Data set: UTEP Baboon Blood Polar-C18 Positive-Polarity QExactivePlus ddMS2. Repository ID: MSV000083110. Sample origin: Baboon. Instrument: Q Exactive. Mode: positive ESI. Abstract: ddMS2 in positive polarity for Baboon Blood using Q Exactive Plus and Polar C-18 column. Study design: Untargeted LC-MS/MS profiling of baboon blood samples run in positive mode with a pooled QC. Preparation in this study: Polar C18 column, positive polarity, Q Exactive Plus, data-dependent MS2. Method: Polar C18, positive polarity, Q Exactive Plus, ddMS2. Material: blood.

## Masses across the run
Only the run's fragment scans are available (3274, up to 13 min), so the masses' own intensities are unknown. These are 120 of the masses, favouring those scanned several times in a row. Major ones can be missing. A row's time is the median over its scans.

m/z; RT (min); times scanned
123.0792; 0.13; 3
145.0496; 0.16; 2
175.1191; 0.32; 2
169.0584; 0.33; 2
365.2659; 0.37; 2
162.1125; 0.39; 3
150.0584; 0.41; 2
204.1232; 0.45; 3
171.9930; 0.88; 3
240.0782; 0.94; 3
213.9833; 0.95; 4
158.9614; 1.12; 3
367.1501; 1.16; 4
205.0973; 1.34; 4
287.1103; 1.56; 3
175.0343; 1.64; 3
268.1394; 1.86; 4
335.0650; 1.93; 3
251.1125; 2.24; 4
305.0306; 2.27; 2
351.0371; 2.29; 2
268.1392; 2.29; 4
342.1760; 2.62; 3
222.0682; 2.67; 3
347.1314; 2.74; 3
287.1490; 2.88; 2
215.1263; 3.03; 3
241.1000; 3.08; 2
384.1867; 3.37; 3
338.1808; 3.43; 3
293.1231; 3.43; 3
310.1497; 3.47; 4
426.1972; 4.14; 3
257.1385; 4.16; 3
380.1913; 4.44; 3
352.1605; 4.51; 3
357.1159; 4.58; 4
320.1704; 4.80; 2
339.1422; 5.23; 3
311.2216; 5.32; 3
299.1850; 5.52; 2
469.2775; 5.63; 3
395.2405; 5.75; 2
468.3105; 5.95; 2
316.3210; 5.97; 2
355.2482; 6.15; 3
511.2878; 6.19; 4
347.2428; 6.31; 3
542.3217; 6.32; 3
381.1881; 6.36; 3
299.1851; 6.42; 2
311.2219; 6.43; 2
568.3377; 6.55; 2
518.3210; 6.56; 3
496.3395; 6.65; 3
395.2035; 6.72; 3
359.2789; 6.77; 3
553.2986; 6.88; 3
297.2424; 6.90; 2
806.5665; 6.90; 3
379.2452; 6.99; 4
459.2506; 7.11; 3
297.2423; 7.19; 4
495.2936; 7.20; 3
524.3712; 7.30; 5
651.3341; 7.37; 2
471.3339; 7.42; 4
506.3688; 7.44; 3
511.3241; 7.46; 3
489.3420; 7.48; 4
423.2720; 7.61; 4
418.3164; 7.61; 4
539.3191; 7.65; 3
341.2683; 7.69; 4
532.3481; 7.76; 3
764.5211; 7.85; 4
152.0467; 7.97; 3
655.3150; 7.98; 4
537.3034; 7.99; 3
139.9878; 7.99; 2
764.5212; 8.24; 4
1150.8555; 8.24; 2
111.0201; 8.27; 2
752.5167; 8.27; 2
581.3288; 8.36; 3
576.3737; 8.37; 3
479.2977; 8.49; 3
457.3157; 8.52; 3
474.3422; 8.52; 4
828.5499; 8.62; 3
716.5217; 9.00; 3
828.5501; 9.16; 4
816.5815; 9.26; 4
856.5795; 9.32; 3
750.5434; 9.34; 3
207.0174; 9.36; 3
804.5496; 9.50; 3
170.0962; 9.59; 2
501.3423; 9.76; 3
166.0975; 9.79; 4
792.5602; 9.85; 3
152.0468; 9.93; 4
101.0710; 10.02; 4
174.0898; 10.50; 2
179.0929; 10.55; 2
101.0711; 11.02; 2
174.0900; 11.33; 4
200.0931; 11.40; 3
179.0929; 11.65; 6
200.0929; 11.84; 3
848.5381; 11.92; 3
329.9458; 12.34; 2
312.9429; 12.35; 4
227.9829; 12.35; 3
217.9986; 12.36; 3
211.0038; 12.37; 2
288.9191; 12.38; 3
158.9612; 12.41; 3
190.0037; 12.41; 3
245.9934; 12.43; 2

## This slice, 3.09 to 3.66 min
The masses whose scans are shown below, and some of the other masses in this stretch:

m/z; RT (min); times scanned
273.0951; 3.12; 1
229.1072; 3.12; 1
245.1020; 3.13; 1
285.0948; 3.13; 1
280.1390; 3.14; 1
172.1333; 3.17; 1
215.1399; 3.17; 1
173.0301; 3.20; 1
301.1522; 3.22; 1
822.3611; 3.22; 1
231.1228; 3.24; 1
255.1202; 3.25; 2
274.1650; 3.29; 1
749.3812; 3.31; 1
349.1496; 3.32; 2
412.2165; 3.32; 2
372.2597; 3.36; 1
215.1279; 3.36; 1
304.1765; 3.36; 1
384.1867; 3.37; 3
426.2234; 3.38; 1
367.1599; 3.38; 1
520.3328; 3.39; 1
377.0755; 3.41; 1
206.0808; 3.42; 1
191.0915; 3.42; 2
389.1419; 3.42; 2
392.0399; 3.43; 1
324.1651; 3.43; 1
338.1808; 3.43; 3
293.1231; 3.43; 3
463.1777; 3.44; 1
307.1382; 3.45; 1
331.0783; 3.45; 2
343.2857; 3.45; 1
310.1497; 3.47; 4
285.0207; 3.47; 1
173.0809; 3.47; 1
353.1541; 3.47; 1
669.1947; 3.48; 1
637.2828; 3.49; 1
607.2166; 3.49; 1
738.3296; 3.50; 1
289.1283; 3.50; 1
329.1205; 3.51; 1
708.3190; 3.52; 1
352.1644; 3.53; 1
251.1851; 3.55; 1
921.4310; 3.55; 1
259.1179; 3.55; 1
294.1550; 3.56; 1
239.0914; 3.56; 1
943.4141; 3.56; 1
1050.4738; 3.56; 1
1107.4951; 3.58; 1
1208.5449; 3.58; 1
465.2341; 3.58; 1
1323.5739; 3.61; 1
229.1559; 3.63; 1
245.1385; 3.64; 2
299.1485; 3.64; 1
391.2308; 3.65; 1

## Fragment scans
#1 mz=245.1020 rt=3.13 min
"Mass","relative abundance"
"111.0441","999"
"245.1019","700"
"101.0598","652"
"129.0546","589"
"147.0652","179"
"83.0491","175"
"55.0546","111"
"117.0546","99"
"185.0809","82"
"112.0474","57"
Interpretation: The ion is C11H17O6+. Estimated probability 0.99.
Assigned peaks:
55.0546: C4H7+
83.0491: C5H7O+
101.0598: C5H9O2+
111.0441: C6H7O2+
117.0546: C5H9O3+
129.0546: C6H9O3+
147.0652: C6H11O4+ loss of C5H6O2
185.0809: C9H13O4+ loss of C2H4O2
245.1019: precursor

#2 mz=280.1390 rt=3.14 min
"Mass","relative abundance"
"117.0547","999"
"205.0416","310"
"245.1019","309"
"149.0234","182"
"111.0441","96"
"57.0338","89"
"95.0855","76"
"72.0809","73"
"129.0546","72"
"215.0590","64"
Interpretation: Ion C11H22NO7+, likely [M+NH4]+ of C11H18O7; structure open. Estimated probability 0.99.
Assigned peaks:
57.0338: C3H5O+
95.0855: C7H11+
111.0441: C6H7O2+
117.0547: C5H9O3+
129.0546: C6H9O3+
149.0234: C8H5O3+
245.1019: C11H17O6+ loss of H2O + NH3
Chance of each structure for C11H18O7 [M+NH4]+:
CC(=O)OCC(CO)OC(=O)CCCCC(=O)O (in silico) 8%
CC(=O)OCC(O)COC(=O)CCCCC(=O)O (in silico) 4%
other 88%

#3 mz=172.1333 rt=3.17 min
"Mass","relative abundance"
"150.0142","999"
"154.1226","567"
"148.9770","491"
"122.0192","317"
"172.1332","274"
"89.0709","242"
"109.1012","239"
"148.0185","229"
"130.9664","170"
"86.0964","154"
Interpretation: Ion C9H18NO2+, likely [M+H]+ of C9H17NO2; structure open. Much of the strong signal is not assigned to this ion.

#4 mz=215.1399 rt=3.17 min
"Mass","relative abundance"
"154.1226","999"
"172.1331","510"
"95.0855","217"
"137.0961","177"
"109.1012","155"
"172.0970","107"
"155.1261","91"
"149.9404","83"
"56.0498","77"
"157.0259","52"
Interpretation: [M+H]+ of C10H18N2O3, probably Dethiobiotin, CC1NC(=O)NC1CCCCCC(=O)O. Estimated probability 0.77.
Assigned peaks:
56.0498: C3H6N+
95.0855: C7H11+
109.1012: C8H13+
137.0961: C9H13O+ loss of CH6N2O2
154.1226: C9H16NO+ loss of CH3NO2
172.0970: C8H14NO3+ loss of C2H5N
172.1331: C9H18NO2+ loss of HNCO
Chance of each structure for C10H18N2O3 [M+H]+:
Dethiobiotin, CC1NC(=O)NC1CCCCCC(=O)O 77%
other 23%

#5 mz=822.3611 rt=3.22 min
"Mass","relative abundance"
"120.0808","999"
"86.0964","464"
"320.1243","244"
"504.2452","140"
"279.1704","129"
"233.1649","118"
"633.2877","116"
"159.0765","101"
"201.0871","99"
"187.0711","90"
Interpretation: Fragments with one fitting formula: 159.0765 C6H11N2O3+, 120.0808 C8H10N+, 86.0964 C5H12N+. Possible markers: 120.0808 (phenylalanine immonium), 86.0964 (leucine or isoleucine immonium).

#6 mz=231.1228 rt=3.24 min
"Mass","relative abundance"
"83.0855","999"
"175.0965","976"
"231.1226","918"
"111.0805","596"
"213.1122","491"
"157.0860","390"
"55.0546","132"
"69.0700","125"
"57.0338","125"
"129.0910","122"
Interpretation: The ion is C11H19O5+. Estimated probability 0.99.
Assigned peaks:
55.0546: C4H7+
57.0338: C3H5O+
69.0700: C5H9+
83.0855: C6H11+
111.0805: C7H11O+
129.0910: C7H13O2+
157.0860: C8H13O3+ loss of C3H6O2
175.0965: C8H15O4+ loss of C3H4O
213.1122: C11H17O4+ loss of H2O
231.1226: precursor
Chance of each structure for C11H18O5 [M+H]+:
8-(oxiran-2-ylmethoxy)-8-oxooctanoic acid, O=C(O)CCCCCCC(=O)OCC1CO1 24%
O=C1CCCCCCC(=O)OC(CO)CO1 (in silico) 3%
other 73%

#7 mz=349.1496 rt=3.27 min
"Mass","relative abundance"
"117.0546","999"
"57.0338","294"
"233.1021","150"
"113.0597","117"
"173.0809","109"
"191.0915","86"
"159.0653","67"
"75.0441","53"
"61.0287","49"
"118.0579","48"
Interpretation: Ion formula probably C15H25O9+. Estimated probability 0.85.
Assigned peaks:
57.0338: C3H5O+
61.0287: C2H5O2+
75.0441: C3H7O2+
113.0597: C6H9O2+
117.0546: C5H9O3+
159.0653: C7H11O4+
173.0809: C8H13O4+
191.0915: C8H15O5+
233.1021: C10H17O6+

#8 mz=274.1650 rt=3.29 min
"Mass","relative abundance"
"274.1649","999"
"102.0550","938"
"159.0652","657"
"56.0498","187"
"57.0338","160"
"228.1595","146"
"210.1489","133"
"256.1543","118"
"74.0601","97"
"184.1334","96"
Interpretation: Ion C13H24NO5+, likely [M+H]+ of C13H23NO5; structure open. Estimated probability 0.75.
Assigned peaks:
56.0498: C3H6N+
57.0338: C3H5O+
74.0601: C3H8NO+
102.0550: C4H8NO2+
159.0652: C7H11O4+
184.1334: C10H18NO2+ loss of C3H6O3
210.1489: C12H20NO2+ loss of CH2O2 + H2O
228.1595: C12H22NO3+ loss of CH2O2
256.1543: C13H22NO4+ loss of H2O
274.1649: precursor

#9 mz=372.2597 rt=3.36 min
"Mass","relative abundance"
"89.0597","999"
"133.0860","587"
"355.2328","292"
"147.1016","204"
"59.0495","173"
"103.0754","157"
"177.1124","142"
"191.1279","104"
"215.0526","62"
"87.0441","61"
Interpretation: Ion C16H38NO8+, likely [M+NH4]+ of C16H34O8; structure open. Estimated probability 0.99.
Assigned peaks:
59.0495: C3H7O+
87.0441: C4H7O2+
89.0597: C4H9O2+
103.0754: C5H11O2+
133.0860: C6H13O3+
147.1016: C7H15O3+
177.1124: C8H17O4+
191.1279: C9H19O4+
355.2328: C16H35O8+ loss of NH3
Chance of each structure for C16H34O8 [M+NH4]+:
COCCOCCOCCOCCOCCOCCOCCOC 8%
CC(O)COC(C)COCCOCCOCCOCCOCCO (in silico) 6%
OCCCOCCOCCOCCOCCOCCOCCCO 4%
other 82%

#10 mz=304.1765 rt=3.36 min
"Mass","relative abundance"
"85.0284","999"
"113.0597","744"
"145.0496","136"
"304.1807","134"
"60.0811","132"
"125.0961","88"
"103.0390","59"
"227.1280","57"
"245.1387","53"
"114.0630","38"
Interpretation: Lipid: CAR 7:1;O2 (C14H25NO6, [M+H]+).
Assigned peaks:
60.0811: C3H10N+
85.0284: C4H5O2+
103.0390: C4H7O3+
113.0597: C6H9O2+
125.0961: C8H13O+
145.0496: C6H9O4+
227.1280: C12H19O4+ loss of C2H7NO2
245.1387: C12H21O5+ loss of C2H5NO

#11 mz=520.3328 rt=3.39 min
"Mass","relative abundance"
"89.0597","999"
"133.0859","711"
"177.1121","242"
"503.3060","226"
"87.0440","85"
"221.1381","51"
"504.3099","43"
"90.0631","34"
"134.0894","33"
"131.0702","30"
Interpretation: [M+NH4]+, C22H46O12, OCCOCCOCCOCCOCCOCCOCCOCCOCCOCCOCCO, undecaethylene glycol [level 2].
Assigned peaks:
87.0440: C4H7O2+
89.0597: C4H9O2+ (*CCOCCO)
131.0702: C6H11O3+
133.0859: C6H13O3+ (*CCOCCOCCO)
177.1121: C8H17O4+ (*CCOCCOCCOCCO)
221.1381: C10H21O5+ (*CCOCCOCCOCCOCCO)
503.3060: C22H47O12+ loss of NH3

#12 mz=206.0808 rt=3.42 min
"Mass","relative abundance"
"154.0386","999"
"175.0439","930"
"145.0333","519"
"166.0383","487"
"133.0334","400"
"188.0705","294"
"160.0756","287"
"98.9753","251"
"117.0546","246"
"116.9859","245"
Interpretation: The ion is C11H12NO3+. Much of the strong signal is not assigned to this ion.

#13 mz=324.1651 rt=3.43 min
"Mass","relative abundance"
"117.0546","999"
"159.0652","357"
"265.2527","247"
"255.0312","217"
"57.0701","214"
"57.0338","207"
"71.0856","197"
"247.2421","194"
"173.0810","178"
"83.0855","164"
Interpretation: Ion C13H26NO8+, likely [M+NH4]+ of C13H22O8; structure open. Estimated probability 0.95.
Assigned peaks:
57.0338: C3H5O+
57.0701: C4H9+
71.0856: C5H11+
83.0855: C6H11+
117.0546: C5H9O3+
159.0652: C7H11O4+
173.0810: C8H13O4+

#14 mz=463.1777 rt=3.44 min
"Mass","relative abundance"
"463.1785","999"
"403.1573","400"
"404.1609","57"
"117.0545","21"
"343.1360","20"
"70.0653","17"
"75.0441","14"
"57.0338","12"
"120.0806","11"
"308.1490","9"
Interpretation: Ion C18H32NaO12+, likely [M+Na]+ of C18H32O12; structure open. Estimated probability 0.92.
Assigned peaks:
117.0545: C5H9O3+
343.1360: C14H24NaO8+
403.1573: C16H28NaO10+ loss of C2H4O2
463.1785: precursor
Chance of each structure for C18H32O12 [M+Na]+:
CC(=O)OCC(O)COCC(COCC(O)COC(C)=O)OCC(O)COC(C)=O (in silico) 12%
CC(=O)OCC(CO)OCC(COC(CO)COC(C)=O)OC(CO)COC(C)=O (in silico) 3%
other 85%

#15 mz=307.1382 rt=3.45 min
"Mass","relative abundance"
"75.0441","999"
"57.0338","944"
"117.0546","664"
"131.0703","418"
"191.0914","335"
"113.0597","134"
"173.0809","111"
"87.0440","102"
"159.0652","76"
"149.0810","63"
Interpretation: Comes out with scan 13, and together they fit one molecule, C13H22O8, as [M+NH4]+ there and [M+H]+ here. So this ion is probably C13H23O8+.
Assigned peaks:
57.0338: C3H5O+
75.0441: C3H7O2+
87.0440: C4H7O2+
113.0597: C6H9O2+
117.0546: C5H9O3+
131.0703: C6H11O3+
149.0810: C6H13O4+
159.0652: C7H11O4+
173.0809: C8H13O4+
191.0914: C8H15O5+

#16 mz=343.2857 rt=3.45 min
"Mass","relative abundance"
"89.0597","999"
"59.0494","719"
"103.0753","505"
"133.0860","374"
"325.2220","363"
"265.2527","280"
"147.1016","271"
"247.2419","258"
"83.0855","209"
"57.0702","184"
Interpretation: Ion formula probably C20H39O4+. Estimated probability 0.69.
Assigned peaks:
57.0702: C4H9+
59.0494: C3H7O+
83.0855: C6H11+
103.0753: C5H11O2+
147.1016: C7H15O3+
247.2419: C18H31+
265.2527: C18H33O+ loss of C2H6O3

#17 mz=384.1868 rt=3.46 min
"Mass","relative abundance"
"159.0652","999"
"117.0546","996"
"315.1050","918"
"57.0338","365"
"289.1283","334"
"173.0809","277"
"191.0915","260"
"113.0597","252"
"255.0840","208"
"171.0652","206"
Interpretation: Ion C15H30NO10+, likely [M+NH4]+ of C15H26O10; structure open. Estimated probability 0.99.
Assigned peaks:
57.0338: C3H5O+
113.0597: C6H9O2+
117.0546: C5H9O3+
159.0652: C7H11O4+
171.0652: C8H11O4+
173.0809: C8H13O4+
191.0915: C8H15O5+
289.1283: C13H21O7+
Chance of each structure for C15H26O10 [M+NH4]+:
CC(=O)OCC(COCC(COCC(O)CO)OC(C)=O)OC(C)=O (in silico) 7%
CC(=O)OCC(O)COCC(COCC(O)COC(C)=O)OC(C)=O 5%
other 88%

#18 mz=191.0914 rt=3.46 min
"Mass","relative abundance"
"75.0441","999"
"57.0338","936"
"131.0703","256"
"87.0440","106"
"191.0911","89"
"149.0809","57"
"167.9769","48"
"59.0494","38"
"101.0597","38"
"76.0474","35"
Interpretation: Ion C8H15O5+, likely [M+H]+ of C8H14O5; structure open. Estimated probability 0.78.
Assigned peaks:
57.0338: C3H5O+
75.0441: C3H7O2+
87.0440: C4H7O2+
131.0703: C6H11O3+ loss of C2H4O2
149.0809: C6H13O4+ loss of C2H2O
191.0911: precursor

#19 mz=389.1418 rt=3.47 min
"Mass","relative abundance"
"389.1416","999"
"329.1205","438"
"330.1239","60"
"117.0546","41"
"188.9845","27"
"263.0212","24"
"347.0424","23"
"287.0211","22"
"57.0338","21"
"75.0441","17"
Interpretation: Elutes with scan 17, and the two masses fit one molecule, C15H26O10, as [M+NH4]+ there and [M+Na]+ here. So this ion is probably C15H26NaO10+.
Assigned peaks:
57.0338: C3H5O+
117.0546: C5H9O3+
329.1205: C13H22NaO8+ loss of C2H4O2
389.1416: precursor
Chance of each structure for C15H26O10 [M+Na]+:
CC(=O)OCC(O)COCC(COCC(O)COC(C)=O)OC(C)=O 19%
CC(=O)OCC(COCC(COCC(O)CO)OC(C)=O)OC(C)=O (in silico) 13%
CC(=O)OCC(CO)OCC(CO)OCC(COC(C)=O)OC(C)=O 6%
other 62%

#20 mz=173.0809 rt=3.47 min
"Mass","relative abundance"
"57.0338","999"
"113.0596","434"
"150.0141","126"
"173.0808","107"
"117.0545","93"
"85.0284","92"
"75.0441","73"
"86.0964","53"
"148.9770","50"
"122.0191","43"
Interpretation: The ion is C8H13O4+. Estimated probability 1.00.
Assigned peaks:
57.0338: C3H5O+
75.0441: C3H7O2+ loss of C5H6O2
85.0284: C4H5O2+ loss of C4H8O2
113.0596: C6H9O2+ loss of C2H4O2
117.0545: C5H9O3+ loss of C3H4O
173.0808: precursor

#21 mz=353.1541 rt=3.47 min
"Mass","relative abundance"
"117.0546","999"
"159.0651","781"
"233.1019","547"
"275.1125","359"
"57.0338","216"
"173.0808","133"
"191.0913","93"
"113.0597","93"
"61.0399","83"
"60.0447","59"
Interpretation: Fragments with one fitting formula: 117.0546 C5H9O3+, 113.0597 C6H9O2+, 60.0447 C2H6NO+, 57.0338 C3H5O+. Candidate ion formulas, none certain: C13H25N2O9+, score 0.11.

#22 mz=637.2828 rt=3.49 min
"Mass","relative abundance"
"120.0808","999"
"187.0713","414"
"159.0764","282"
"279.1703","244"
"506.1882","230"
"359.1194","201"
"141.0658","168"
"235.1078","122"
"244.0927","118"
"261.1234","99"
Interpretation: Ion C28H41N6O11+, likely [M+H]+ of C28H40N6O11; structure open. Estimated probability 0.96.
Assigned peaks:
120.0808: C8H10N+
141.0658: C6H9N2O2+
159.0764: C6H11N2O3+
187.0713: C7H11N2O4+
235.1078: C12H15N2O3+
244.0927: C9H14N3O5+
261.1234: C14H17N2O3+
279.1703: C15H23N2O3+
359.1194: C13H19N4O8+
506.1882: C22H28N5O9+

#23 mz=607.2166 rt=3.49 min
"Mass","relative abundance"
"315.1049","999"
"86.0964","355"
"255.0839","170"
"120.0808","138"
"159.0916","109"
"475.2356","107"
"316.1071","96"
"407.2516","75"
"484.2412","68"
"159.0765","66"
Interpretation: Fragments with one fitting formula: 159.0916 C10H11N2+, 159.0765 C6H11N2O3+, 120.0808 C8H10N+, 86.0964 C5H12N+. Possible markers: 86.0964 (leucine or isoleucine immonium).

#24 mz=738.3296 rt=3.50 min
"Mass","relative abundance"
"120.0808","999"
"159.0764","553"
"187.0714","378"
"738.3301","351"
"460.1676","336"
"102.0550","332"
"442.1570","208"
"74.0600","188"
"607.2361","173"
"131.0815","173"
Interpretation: Fragments with one fitting formula: 159.0764 C6H11N2O3+, 131.0815 C5H11N2O2+, 120.0808 C8H10N+, 102.0550 C4H8NO2+, 74.0600 C3H8NO+. Possible markers: 120.0808 (phenylalanine immonium). Candidate ion formulas, none certain: C31H52N3O17+, score 0.19.

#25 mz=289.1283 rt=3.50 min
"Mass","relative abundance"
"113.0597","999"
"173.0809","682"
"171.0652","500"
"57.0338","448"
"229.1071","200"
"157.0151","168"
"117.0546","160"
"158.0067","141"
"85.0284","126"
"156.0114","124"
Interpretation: Elutes with scan 13, and the two masses fit one molecule, C13H22O8, as [M+NH4]+ there and [M+H-H2O]+ here. So this ion is probably C13H21O7+.
Assigned peaks:
57.0338: C3H5O+
85.0284: C4H5O2+
113.0597: C6H9O2+
117.0546: C5H9O3+
171.0652: C8H11O4+
173.0809: C8H13O4+
229.1071: C11H17O5+ loss of C2H4O2

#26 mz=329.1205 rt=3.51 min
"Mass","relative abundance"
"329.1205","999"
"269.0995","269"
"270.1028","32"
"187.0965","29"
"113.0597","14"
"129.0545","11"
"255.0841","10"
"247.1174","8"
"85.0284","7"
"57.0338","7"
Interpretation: Comes out with scan 13, and the two masses fit one molecule, C13H22O8, as [M+NH4]+ there and [M+Na]+ here. The ion is then C13H22NaO8+.
Assigned peaks:
113.0597: C6H9O2+
129.0545: C6H9O3+
187.0965: C9H15O4+
269.0995: C11H18NaO6+ loss of C2H4O2
329.1205: precursor

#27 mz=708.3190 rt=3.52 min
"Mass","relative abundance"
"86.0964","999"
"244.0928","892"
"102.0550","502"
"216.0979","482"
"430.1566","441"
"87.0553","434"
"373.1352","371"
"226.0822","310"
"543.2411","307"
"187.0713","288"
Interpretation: Ion C31H46N7O12+, likely [M+H]+ of C31H45N7O12; structure open. Estimated probability 0.98. Class: Polypeptides.
Assigned peaks:
86.0964: C5H12N+
87.0553: C3H7N2O+
102.0550: C4H8NO2+
187.0713: C7H11N2O4+
216.0979: C8H14N3O4+
226.0822: C9H12N3O4+
244.0928: C9H14N3O5+
430.1566: C16H24N5O9+
543.2411: C22H35N6O10+

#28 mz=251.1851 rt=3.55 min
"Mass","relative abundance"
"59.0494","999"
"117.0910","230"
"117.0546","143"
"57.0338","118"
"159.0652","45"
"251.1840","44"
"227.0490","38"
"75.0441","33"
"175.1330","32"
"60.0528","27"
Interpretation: [M+H]+ of C12H26O5; best candidate, uncertain: Tetrapropylene glycol, CC(O)COC(C)COC(C)COC(C)CO. Estimated probability 0.51.
Assigned peaks:
57.0338: C3H5O+
59.0494: C3H7O+
117.0546: C5H9O3+
117.0910: C6H13O2+
251.1840: precursor
Chance of each structure for C12H26O5 [M+H]+:
Tetrapropylene glycol, CC(O)COC(C)COC(C)COC(C)CO 51%
CC(O)COCC(C)OC(C)COCC(C)O 7%
1-[2-[2-(2-hydroxypropoxy)propoxy]propoxy]propan-2-ol, CC(O)COCC(C)OCC(C)OCC(C)O 6%
3-[3-[3-(3-hydroxypropoxy)propoxy]propoxy]propan-1-ol, OCCCOCCCOCCCOCCCO 4%
other 32%

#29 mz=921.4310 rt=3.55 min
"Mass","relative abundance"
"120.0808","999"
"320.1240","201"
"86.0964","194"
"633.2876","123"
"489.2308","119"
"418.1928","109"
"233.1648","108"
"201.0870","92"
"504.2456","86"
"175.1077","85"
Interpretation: Ion C40H61N10O15+, likely [M+H]+ of C40H60N10O15; structure open. Estimated probability 0.84.
Assigned peaks:
86.0964: C5H12N+
120.0808: C8H10N+
175.1077: C7H15N2O3+
201.0870: C8H13N2O4+
233.1648: C14H21N2O+
320.1240: C15H18N3O5+

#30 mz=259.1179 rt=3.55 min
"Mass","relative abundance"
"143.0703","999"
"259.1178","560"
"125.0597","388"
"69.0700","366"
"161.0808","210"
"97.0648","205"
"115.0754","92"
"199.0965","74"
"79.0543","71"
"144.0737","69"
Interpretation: Ion C12H19O6+, likely [M+H]+ of C12H18O6; structure open. Estimated probability 0.82.
Assigned peaks:
69.0700: C5H9+
79.0543: C6H7+
97.0648: C6H9O+
115.0754: C6H11O2+
125.0597: C7H9O2+
143.0703: C7H11O3+
161.0808: C7H13O4+ loss of C5H6O2
199.0965: C10H15O4+ loss of C2H4O2
259.1178: precursor

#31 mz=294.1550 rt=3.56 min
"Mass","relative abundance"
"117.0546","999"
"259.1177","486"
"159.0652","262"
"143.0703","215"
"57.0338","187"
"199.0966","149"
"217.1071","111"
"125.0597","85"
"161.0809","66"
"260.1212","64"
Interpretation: Ion C12H24NO7+, likely [M+NH4]+ of C12H20O7; structure open. Estimated probability 0.99.
Assigned peaks:
57.0338: C3H5O+
117.0546: C5H9O3+
125.0597: C7H9O2+
143.0703: C7H11O3+
159.0652: C7H11O4+
161.0809: C7H13O4+
199.0966: C10H15O4+
217.1071: C10H17O5+ loss of C2H7NO2
259.1177: C12H19O6+ loss of H2O + NH3
Chance of each structure for C12H20O7 [M+NH4]+:
CC(=O)OCC(O)COC(=O)CCCCCC(=O)O (in silico) 10%
CC(=O)OCC(CO)OC(=O)CCCCCC(=O)O (in silico) 8%
other 82%

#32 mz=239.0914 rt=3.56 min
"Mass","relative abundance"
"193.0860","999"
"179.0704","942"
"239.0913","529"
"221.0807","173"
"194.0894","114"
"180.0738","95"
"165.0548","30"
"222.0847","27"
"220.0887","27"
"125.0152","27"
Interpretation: Ion C12H15O5+, likely [M+H]+ of C12H14O5; structure open. Estimated probability 0.98.
Assigned peaks:
179.0704: C10H11O3+ loss of C2H4O2
193.0860: C11H13O3+ loss of CH2O2
221.0807: C12H13O4+ loss of H2O
239.0913: precursor
Chance of each structure for C12H14O5 [M+H]+:
3-carboxy-4-methyl-5-propylene-2-furanpropanoic acid, CC=Cc1oc(CCC(=O)O)c(C(=O)O)c1C 35%
3,4-dimethyl-5-carboxyethyl-2-furanacrylic acid, Cc1c(C=CC(=O)O)oc(CCC(=O)O)c1C 14%
CC1=CC(=O)C(CC(=O)O)(CC(=O)O)C(C)=C1 4%
CC1=CC=C(C)C(CC(=O)O)(CC(=O)O)C1=O 3%
other 44%

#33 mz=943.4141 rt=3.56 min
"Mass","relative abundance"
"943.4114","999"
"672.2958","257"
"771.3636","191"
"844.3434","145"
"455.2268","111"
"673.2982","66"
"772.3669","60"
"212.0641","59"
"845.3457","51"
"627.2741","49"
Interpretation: Appears at about the same time as scan 29, and together they fit one molecule, C40H60N10O15, as [M+H]+ there and [M+Na]+ here. The ion is then C40H60N10NaO15+.
Assigned peaks:
844.3434: C35H51N9NaO14+ loss of C5H9NO
943.4114: precursor

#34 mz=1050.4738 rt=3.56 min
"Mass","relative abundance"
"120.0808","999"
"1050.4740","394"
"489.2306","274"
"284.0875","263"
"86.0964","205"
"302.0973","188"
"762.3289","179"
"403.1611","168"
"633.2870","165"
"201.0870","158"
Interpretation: Ion formula probably C45H68N11O18+. Estimated probability 0.55.
Assigned peaks:
86.0964: C5H12N+
120.0808: C8H10N+
201.0870: C8H13N2O4+
284.0875: C11H14N3O6+
1050.4740: precursor

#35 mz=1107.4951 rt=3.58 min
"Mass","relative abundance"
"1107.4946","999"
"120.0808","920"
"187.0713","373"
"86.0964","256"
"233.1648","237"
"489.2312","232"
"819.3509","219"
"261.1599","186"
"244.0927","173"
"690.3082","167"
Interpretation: Fragments with one fitting formula: 120.0808 C8H10N+, 86.0964 C5H12N+. Possible markers: 120.0808 (phenylalanine immonium), 86.0964 (leucine or isoleucine immonium).

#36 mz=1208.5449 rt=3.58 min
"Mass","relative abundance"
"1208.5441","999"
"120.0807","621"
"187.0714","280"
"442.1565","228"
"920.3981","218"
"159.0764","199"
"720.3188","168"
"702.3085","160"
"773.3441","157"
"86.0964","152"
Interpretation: Fragments with one fitting formula: 159.0764 C6H11N2O3+, 120.0807 C8H10N+, 86.0964 C5H12N+. Possible markers: 120.0807 (phenylalanine immonium), 86.0964 (leucine or isoleucine immonium).

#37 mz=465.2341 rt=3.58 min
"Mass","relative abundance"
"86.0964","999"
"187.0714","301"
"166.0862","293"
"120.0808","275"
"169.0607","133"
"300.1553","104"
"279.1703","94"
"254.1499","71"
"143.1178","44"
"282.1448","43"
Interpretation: Ion C22H33N4O7+, likely [M+H]+ of C22H32N4O7; structure open. Estimated probability 0.96. Class: Polypeptides.
Assigned peaks:
86.0964: C5H12N+
120.0808: C8H10N+
143.1178: C7H15N2O+
166.0862: C9H12NO2+
169.0607: C7H9N2O3+
187.0714: C7H11N2O4+
254.1499: C12H20N3O3+
279.1703: C15H23N2O3+
282.1448: C13H20N3O4+
300.1553: C13H22N3O5+

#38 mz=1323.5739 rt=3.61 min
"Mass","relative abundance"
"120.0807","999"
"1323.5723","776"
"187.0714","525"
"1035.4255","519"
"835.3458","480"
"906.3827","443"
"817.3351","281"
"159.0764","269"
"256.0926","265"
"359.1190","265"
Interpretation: Fragments with one fitting formula: 159.0764 C6H11N2O3+, 120.0807 C8H10N+. Possible markers: 120.0807 (phenylalanine immonium).

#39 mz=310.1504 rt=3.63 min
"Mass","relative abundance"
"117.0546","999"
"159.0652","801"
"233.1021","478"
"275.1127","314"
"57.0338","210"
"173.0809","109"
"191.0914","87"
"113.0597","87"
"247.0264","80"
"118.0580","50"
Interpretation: Ion C12H24NO8+, likely [M+NH4]+ of C12H20O8; structure open. Estimated probability 0.98.
Assigned peaks:
57.0338: C3H5O+
113.0597: C6H9O2+
117.0546: C5H9O3+
159.0652: C7H11O4+
173.0809: C8H13O4+
191.0914: C8H15O5+
233.1021: C10H17O6+ loss of C2H7NO2
275.1127: C12H19O7+ loss of H2O + NH3
Chance of each structure for C12H20O8 [M+NH4]+:
[3-(2,3-diacetyloxypropoxy)-2-hydroxypropyl] acetate, CC(=O)OCC(O)COCC(COC(C)=O)OC(C)=O 23%
CC(=O)OCC(COCC(CO)OC(C)=O)OC(C)=O 21%
other 56%

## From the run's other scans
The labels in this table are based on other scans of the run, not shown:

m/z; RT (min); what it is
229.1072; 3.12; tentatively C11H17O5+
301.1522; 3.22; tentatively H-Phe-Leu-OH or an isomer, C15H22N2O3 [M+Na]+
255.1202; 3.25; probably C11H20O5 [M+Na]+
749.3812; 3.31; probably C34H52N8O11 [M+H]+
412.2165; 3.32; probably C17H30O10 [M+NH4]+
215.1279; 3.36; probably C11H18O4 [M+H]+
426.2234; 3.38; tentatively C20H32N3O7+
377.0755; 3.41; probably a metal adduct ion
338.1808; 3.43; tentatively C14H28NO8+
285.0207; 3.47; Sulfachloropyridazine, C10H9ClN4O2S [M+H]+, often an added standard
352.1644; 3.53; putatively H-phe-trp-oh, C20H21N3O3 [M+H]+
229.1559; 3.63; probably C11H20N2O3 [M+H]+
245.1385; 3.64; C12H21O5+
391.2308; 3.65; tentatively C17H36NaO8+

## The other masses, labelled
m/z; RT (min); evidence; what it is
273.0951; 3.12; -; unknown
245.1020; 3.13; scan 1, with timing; probably [M+H-H2O]+ of the molecule that gives 280.1390 (C11H18O7)
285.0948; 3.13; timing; probably [M+Na]+ of the molecule that gives 280.1390 (C11H18O7)
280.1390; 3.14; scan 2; probably C11H18O7 [M+NH4]+
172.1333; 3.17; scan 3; probably C9H17NO2 [M+H]+ (the spectrum may be mixed)
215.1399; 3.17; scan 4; likely Dethiobiotin, C10H18N2O3 [M+H]+
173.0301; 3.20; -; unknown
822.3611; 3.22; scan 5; unknown
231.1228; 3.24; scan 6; C11H19O5+
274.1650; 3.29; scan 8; probably C13H23NO5 [M+H]+
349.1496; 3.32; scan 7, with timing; probably [M+H-H2O]+ of the molecule that gives 384.1867 (C15H26O10)
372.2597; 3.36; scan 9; probably C16H34O8 [M+NH4]+
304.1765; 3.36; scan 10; CAR 7:1;O2, C14H25NO6 [M+H]+
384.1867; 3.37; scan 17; probably C15H26O10 [M+NH4]+
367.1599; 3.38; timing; probably [M+H]+ of the molecule that gives 384.1867 (C15H26O10)
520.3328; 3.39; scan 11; putatively undecaethylene glycol, C22H46O12 [M+NH4]+, usually a lab contaminant
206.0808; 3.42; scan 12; probably C11H12NO3+ (the spectrum may be mixed)
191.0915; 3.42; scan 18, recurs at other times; probably C8H14O5 [M+H]+ (perhaps background, or a peak's tail)
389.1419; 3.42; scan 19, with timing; probably [M+Na]+ of the molecule that gives 384.1867 (C15H26O10)
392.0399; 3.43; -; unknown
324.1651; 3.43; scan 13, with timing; probably [M+NH4]+ of the molecule that gives 307.1382 (C13H22O8)
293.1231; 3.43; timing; probably [M+H]+ of the molecule that gives 310.1497 (C12H20O8)
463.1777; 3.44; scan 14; probably C18H32O12 [M+Na]+
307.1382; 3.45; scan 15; probably C13H22O8 [M+H]+
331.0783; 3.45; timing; probably [M+K]+ of the molecule that gives 310.1497 (C12H20O8)
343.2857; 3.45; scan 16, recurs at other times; tentatively C20H39O4+ (perhaps background, or a peak's tail)
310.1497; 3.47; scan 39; probably C12H20O8 [M+NH4]+
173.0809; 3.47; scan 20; C8H13O4+
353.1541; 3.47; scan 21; unknown
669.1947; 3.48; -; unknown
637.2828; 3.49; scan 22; probably C28H40N6O11 [M+H]+
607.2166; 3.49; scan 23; unknown
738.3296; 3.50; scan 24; unknown
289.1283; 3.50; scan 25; tentatively C13H21O7+
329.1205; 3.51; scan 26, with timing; probably [M+Na]+ of the molecule that gives 307.1382 (C13H22O8)
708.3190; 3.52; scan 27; probably C31H45N7O12 [M+H]+
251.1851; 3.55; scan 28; tentatively Tetrapropylene glycol, C12H26O5 [M+H]+, usually a lab contaminant
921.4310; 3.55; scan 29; probably C40H60N10O15 [M+H]+
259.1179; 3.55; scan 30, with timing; probably [M+H-H2O]+ of the molecule that gives 294.1550 (C12H20O7)
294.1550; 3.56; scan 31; probably C12H20O7 [M+NH4]+
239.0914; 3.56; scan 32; probably C12H14O5 [M+H]+
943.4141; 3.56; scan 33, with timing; probably [M+Na]+ of the molecule that gives 921.4310 (C40H60N10O15)
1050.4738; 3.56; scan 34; tentatively C45H68N11O18+
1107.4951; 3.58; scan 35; unknown
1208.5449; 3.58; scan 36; unknown
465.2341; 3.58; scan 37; probably C22H32N4O7 [M+H]+
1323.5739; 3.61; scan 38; unknown
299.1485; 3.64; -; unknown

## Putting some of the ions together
- At 3.14 min, 3 masses probably come from one molecule, C11H18O7: 280.1390 [M+NH4]+, 285.0948 [M+Na]+ and 245.1020 [M+H-H2O]+.
- At 3.37 min, 4 masses probably come from one molecule, C15H26O10: 384.1867 [M+NH4]+, 367.1599 [M+H]+, 389.1419 [M+Na]+ and 349.1496 [M+H-H2O]+.
- At 3.45 min, 3 masses probably come from one molecule, C13H22O8: 307.1382 [M+H]+, 329.1205 [M+Na]+ and 324.1651 [M+NH4]+.
- At 3.47 min, 3 masses probably come from one molecule, C12H20O8: 310.1497 [M+NH4]+, 293.1231 [M+H]+ and 331.0783 [M+K]+.
- At 3.55 min, 2 masses probably come from one molecule, C40H60N10O15: 921.4310 [M+H]+ and 943.4141 [M+Na]+.
- At 3.56 min, 2 masses probably come from one molecule, C12H20O7: 294.1550 [M+NH4]+ and 259.1179 [M+H-H2O]+.